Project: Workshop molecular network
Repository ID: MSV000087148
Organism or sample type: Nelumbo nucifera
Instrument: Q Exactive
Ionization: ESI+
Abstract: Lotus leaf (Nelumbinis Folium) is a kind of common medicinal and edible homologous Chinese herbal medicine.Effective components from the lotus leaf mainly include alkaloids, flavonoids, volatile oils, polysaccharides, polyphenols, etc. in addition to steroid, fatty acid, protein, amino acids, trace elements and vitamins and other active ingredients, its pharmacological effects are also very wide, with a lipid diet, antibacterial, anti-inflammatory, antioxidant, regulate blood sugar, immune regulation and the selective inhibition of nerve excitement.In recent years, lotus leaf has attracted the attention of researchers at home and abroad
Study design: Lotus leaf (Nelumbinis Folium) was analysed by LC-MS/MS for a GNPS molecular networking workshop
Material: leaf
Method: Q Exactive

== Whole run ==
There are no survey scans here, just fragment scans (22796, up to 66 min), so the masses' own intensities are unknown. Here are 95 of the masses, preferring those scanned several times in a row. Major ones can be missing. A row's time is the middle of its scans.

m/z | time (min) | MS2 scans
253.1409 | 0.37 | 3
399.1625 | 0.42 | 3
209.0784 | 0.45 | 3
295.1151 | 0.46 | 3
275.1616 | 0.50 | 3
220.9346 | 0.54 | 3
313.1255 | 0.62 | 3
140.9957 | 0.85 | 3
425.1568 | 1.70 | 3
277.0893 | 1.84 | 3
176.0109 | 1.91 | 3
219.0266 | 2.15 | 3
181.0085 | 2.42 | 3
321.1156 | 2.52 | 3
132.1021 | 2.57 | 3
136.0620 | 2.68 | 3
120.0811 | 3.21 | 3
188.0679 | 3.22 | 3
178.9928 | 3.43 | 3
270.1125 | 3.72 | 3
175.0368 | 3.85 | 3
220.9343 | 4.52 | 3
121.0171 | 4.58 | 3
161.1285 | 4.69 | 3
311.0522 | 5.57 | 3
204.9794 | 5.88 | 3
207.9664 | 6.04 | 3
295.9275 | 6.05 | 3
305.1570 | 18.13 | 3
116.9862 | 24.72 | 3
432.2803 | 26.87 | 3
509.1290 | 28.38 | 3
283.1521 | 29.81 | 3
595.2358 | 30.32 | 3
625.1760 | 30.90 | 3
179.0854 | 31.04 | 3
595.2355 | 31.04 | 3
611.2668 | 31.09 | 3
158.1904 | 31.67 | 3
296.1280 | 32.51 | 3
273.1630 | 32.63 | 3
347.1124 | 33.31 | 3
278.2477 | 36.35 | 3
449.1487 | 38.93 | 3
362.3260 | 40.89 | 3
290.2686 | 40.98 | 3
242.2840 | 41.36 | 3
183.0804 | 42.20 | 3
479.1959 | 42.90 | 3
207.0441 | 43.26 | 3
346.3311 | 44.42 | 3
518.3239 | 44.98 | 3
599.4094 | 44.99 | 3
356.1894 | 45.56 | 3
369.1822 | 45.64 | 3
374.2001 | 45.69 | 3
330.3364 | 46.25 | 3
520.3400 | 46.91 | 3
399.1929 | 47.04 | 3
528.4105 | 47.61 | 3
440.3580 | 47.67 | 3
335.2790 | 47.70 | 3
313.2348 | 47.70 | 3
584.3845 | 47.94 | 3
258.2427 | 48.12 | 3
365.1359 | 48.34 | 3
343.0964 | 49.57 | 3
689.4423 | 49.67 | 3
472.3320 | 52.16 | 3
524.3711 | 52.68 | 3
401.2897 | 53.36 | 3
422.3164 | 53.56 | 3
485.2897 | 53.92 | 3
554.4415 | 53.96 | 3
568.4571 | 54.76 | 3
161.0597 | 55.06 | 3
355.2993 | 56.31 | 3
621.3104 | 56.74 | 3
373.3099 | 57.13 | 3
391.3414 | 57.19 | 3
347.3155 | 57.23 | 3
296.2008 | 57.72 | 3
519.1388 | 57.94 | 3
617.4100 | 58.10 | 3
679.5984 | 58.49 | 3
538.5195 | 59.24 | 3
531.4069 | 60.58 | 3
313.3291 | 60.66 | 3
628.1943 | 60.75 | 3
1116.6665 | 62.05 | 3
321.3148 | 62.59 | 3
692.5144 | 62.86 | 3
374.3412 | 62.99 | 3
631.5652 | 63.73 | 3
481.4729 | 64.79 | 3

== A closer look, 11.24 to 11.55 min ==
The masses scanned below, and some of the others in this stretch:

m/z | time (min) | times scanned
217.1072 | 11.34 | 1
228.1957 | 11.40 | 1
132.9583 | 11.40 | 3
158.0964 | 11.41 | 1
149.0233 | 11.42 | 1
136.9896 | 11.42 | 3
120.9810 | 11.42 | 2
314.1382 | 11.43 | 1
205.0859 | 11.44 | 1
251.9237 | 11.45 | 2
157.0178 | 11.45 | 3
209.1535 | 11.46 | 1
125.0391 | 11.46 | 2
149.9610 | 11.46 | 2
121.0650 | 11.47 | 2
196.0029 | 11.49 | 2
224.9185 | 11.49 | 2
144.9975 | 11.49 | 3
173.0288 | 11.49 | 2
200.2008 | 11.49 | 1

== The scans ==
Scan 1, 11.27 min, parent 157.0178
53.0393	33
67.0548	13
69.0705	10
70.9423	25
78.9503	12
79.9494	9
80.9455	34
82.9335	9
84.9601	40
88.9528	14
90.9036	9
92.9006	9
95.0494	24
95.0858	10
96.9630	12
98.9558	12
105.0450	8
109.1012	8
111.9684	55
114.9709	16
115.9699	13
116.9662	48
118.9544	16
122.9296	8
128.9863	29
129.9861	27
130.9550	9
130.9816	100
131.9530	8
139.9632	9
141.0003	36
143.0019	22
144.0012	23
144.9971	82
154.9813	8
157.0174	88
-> Reads as inorganic or metal-containing ion. Estimated probability 0.80.

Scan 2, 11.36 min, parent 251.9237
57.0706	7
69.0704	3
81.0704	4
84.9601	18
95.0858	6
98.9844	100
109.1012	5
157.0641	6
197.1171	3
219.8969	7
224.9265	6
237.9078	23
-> Reads as inorganic or metal-containing ion. Estimated probability 0.80.

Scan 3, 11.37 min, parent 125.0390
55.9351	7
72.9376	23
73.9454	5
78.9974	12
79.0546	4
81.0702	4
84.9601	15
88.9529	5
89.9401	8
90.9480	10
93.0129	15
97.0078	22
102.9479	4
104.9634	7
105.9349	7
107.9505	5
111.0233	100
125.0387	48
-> Precursor loses C2H4 to 97.0078, CH4O to 93.0129, C2H6O to 78.9974.

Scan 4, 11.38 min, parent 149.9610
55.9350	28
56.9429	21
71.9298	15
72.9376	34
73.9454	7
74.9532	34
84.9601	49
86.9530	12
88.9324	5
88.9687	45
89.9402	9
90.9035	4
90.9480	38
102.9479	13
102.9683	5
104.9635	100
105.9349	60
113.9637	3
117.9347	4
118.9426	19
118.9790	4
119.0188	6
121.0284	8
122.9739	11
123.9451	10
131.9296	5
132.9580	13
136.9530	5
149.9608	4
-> Reads as inorganic or metal-containing ion. Estimated probability 0.80.

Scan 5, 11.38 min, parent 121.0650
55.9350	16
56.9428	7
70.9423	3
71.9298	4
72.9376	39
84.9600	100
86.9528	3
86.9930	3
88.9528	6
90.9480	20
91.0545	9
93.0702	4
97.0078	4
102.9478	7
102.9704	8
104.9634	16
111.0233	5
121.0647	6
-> Ion formula probably C8H9O+. The call may need more than this one scan. Much of the strong signal is not assigned to this ion.

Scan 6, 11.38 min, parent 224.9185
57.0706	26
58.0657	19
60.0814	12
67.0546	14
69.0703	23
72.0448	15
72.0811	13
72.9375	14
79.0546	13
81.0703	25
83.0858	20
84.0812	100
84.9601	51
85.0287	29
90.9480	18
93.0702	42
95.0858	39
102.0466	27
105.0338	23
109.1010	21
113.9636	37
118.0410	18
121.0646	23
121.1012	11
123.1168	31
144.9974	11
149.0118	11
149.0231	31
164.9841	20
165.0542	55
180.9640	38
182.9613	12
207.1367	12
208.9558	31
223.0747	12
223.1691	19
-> No annotation.

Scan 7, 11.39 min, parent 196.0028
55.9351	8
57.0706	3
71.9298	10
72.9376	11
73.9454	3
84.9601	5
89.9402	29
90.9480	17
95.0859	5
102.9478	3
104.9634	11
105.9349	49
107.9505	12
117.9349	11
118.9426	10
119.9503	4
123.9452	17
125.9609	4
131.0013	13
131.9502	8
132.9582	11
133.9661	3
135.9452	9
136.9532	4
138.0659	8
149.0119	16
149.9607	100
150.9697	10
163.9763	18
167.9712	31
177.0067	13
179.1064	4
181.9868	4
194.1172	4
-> Reads as inorganic or metal-containing ion. Estimated probability 0.80.

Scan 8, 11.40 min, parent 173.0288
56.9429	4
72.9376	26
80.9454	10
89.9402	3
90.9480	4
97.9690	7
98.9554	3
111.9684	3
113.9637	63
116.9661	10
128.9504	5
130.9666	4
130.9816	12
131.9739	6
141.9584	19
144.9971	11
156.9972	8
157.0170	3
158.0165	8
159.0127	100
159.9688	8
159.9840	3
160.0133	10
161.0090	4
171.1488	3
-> Reads as inorganic or metal-containing ion. Estimated probability 0.80.

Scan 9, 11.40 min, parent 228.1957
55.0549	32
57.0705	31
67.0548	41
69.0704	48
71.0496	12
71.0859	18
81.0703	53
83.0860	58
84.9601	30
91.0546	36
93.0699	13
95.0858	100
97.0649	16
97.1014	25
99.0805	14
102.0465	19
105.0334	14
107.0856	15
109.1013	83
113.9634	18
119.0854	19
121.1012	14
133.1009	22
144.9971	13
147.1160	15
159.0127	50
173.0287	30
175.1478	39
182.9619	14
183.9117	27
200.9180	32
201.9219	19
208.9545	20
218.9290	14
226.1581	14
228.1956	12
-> C13H26NO2+; most likely C13H22O2 as [M+NH4]+. No structure assigned. Estimated probability 0.84.
Peak formulas, by exact mass:
- 55.0549 C4H7+
- 57.0705 C4H9+
- 67.0548 C5H7+
- 69.0704 C5H9+
- 71.0496 C4H7O+
- 71.0859 C5H11+
- 81.0703 C6H9+
- 83.0860 C6H11+
- 91.0546 C7H7+
- 93.0699 C7H9+
- 95.0858 C7H11+
- 97.0649 C6H9O+
- 97.1014 C7H13+
- 99.0805 C6H11O+
- 107.0856 C8H11+
- 109.1013 C8H13+
- 119.0854 C9H11+
- 121.1012 C9H13+
- 133.1009 C10H13+
- 147.1160 C11H15+
- 175.1478 C13H19+ (2 H2O + NH3 lost)
- 228.1956 C13H26NO2+ (precursor)

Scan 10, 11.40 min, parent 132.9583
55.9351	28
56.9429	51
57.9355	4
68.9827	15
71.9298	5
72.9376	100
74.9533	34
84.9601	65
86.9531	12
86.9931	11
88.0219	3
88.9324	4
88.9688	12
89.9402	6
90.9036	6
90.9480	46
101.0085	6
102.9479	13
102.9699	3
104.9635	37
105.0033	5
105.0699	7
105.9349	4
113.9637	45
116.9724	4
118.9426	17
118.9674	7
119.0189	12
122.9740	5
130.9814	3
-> Reads as inorganic or metal-containing ion. Estimated probability 0.80.

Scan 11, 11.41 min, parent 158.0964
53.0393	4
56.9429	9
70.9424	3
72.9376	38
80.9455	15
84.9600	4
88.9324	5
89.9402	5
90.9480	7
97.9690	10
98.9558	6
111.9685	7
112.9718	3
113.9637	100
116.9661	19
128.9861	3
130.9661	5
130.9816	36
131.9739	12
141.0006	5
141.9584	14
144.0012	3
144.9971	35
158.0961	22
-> Reads as inorganic or metal-containing ion. Estimated probability 0.80.

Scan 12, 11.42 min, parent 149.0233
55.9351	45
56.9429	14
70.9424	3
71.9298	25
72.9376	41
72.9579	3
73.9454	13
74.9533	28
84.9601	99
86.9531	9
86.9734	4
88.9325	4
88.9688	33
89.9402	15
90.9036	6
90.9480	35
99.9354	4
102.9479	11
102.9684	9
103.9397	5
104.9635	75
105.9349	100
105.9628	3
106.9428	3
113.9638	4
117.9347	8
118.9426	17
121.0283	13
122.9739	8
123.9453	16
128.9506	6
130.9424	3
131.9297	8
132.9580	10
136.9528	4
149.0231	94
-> Composition C8H5O3+; not identified further. May be an in-source fragment. Much of the strong signal is not assigned to this ion.

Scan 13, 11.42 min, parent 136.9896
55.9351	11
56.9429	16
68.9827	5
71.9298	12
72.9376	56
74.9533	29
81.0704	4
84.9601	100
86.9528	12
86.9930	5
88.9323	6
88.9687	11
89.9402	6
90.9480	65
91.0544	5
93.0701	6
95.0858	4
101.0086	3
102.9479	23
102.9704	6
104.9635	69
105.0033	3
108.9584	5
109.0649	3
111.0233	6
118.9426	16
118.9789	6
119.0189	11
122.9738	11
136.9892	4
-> Reads as inorganic or metal-containing ion. Estimated probability 0.80.

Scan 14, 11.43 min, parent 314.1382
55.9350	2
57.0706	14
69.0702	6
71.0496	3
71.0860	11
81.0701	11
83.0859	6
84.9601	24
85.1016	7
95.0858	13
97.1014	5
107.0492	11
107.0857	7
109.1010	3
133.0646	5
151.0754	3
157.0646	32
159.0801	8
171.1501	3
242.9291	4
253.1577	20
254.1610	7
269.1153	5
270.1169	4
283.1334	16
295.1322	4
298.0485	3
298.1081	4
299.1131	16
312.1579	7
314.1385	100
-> Ion formula probably C18H20NO4+. Estimated probability 0.79.
Peak formulas, by exact mass:
- 57.0706 C4H9+
- 69.0702 C5H9+
- 71.0496 C4H7O+
- 71.0860 C5H11+
- 81.0701 C6H9+
- 83.0859 C6H11+
- 85.1016 C6H13+
- 95.0858 C7H11+
- 97.1014 C7H13+
- 107.0492 C7H7O+
- 107.0857 C8H11+
- 109.1010 C8H13+
- 133.0646 C9H9O+
- 151.0754 C9H11O2+
- 157.0646 C11H9O+
- 159.0801 C11H11O+
- 298.1081 C17H16NO4+ (CH4 lost)
- 314.1385 C18H20NO4+ (precursor)

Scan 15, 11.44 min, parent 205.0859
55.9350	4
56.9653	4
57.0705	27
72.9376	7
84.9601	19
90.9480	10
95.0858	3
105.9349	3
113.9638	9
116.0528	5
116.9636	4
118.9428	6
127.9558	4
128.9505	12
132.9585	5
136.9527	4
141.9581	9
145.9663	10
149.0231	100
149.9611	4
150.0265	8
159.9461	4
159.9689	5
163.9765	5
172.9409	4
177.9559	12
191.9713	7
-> Composition C12H13O3+; not identified further. Estimated probability 0.95.
Possible structures (probability):
- Monobutyl phthalate, CCCCOC(=O)c1ccccc1C(=O)O as [M+H-H2O]+ 0.25
- 3-ethyl-2,3-dihydrofuro[2,3-h][1,4]benzodioxine, CCC1COc2c(ccc3occc23)O1 as [M+H]+ 0.05
- none of these 0.70
Peak formulas, by exact mass:
- 57.0705 C4H9+
- 149.0231 C8H5O3+ (C4H8 lost)

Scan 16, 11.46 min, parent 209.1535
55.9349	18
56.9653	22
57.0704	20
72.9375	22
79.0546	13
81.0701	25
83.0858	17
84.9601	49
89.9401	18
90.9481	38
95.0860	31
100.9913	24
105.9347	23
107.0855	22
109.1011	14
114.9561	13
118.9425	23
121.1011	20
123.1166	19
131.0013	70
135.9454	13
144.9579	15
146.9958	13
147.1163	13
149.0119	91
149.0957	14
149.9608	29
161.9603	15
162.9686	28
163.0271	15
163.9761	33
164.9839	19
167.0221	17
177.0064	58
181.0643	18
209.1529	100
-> Ion formula probably C13H21O2+. Much of the strong signal is not assigned to this ion.

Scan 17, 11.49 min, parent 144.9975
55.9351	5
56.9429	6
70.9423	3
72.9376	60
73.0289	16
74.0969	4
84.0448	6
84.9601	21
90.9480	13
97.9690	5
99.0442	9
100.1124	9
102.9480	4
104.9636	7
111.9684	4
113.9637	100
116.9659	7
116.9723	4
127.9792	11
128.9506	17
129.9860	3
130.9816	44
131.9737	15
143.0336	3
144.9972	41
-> Reads as inorganic or metal-containing ion. Estimated probability 0.80.

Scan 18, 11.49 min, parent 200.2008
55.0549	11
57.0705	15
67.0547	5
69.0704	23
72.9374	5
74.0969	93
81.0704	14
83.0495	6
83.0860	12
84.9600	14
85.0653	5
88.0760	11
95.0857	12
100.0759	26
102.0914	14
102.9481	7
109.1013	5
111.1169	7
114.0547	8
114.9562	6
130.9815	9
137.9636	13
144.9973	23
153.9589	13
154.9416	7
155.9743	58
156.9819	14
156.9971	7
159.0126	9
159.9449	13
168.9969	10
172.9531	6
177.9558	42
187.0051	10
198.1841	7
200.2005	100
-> Composition C12H26NO+; not identified further. Estimated probability 1.00.
Peak formulas, by exact mass:
- 55.0549 C4H7+
- 57.0705 C4H9+
- 67.0547 C5H7+
- 69.0704 C5H9+
- 81.0704 C6H9+
- 83.0495 C5H7O+
- 83.0860 C6H11+
- 85.0653 C5H9O+
- 95.0857 C7H11+
- 109.1013 C8H13+
- 111.1169 C8H15+ (C4H11NO lost)
- 200.2005 C12H26NO+ (precursor)

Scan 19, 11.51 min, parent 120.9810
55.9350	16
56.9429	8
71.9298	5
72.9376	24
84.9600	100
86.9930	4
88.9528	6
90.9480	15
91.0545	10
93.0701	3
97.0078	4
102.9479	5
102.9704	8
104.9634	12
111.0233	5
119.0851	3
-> Reads as inorganic or metal-containing ion. Estimated probability 0.80.

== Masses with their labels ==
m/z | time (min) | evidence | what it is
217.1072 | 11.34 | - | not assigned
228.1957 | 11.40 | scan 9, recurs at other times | probably C13H22O2 [M+NH4]+ (perhaps background, or a peak's tail)
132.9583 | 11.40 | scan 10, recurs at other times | probably an inorganic or metal-containing ion (perhaps background, or a peak's tail)
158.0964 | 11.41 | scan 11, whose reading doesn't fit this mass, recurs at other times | not assigned (perhaps background, or a peak's tail)
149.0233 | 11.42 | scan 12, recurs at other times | probably C8H5O3+ (the spectrum may be mixed) (perhaps background, or a peak's tail)
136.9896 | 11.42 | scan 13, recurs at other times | probably an inorganic or metal-containing ion (perhaps background, or a peak's tail)
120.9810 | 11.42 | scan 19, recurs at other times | probably an inorganic or metal-containing ion (perhaps background, or a peak's tail)
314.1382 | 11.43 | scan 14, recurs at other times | tentatively C18H20NO4+ (perhaps background, or a peak's tail)
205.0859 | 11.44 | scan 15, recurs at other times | C12H13O3+ (perhaps background, or a peak's tail)
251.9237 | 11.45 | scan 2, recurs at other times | probably an inorganic or metal-containing ion (perhaps background, or a peak's tail)
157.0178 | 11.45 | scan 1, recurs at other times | probably an inorganic or metal-containing ion (perhaps background, or a peak's tail)
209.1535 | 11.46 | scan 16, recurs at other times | tentatively C13H21O2+ (the spectrum may be mixed) (perhaps background, or a peak's tail)
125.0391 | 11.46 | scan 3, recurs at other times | not assigned (perhaps background, or a peak's tail)
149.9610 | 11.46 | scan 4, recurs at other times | probably an inorganic or metal-containing ion (perhaps background, or a peak's tail)
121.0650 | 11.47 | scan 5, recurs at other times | tentatively C8H9O+ (the spectrum may be mixed) (perhaps background, or a peak's tail)
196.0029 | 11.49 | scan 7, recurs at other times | probably an inorganic or metal-containing ion (perhaps background, or a peak's tail)
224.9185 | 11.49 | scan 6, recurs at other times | not assigned (perhaps background, or a peak's tail)
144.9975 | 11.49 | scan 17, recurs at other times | probably an inorganic or metal-containing ion (perhaps background, or a peak's tail)
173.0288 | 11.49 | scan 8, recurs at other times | probably an inorganic or metal-containing ion (perhaps background, or a peak's tail)
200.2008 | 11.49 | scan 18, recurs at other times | C12H26NO+ (perhaps background, or a peak's tail)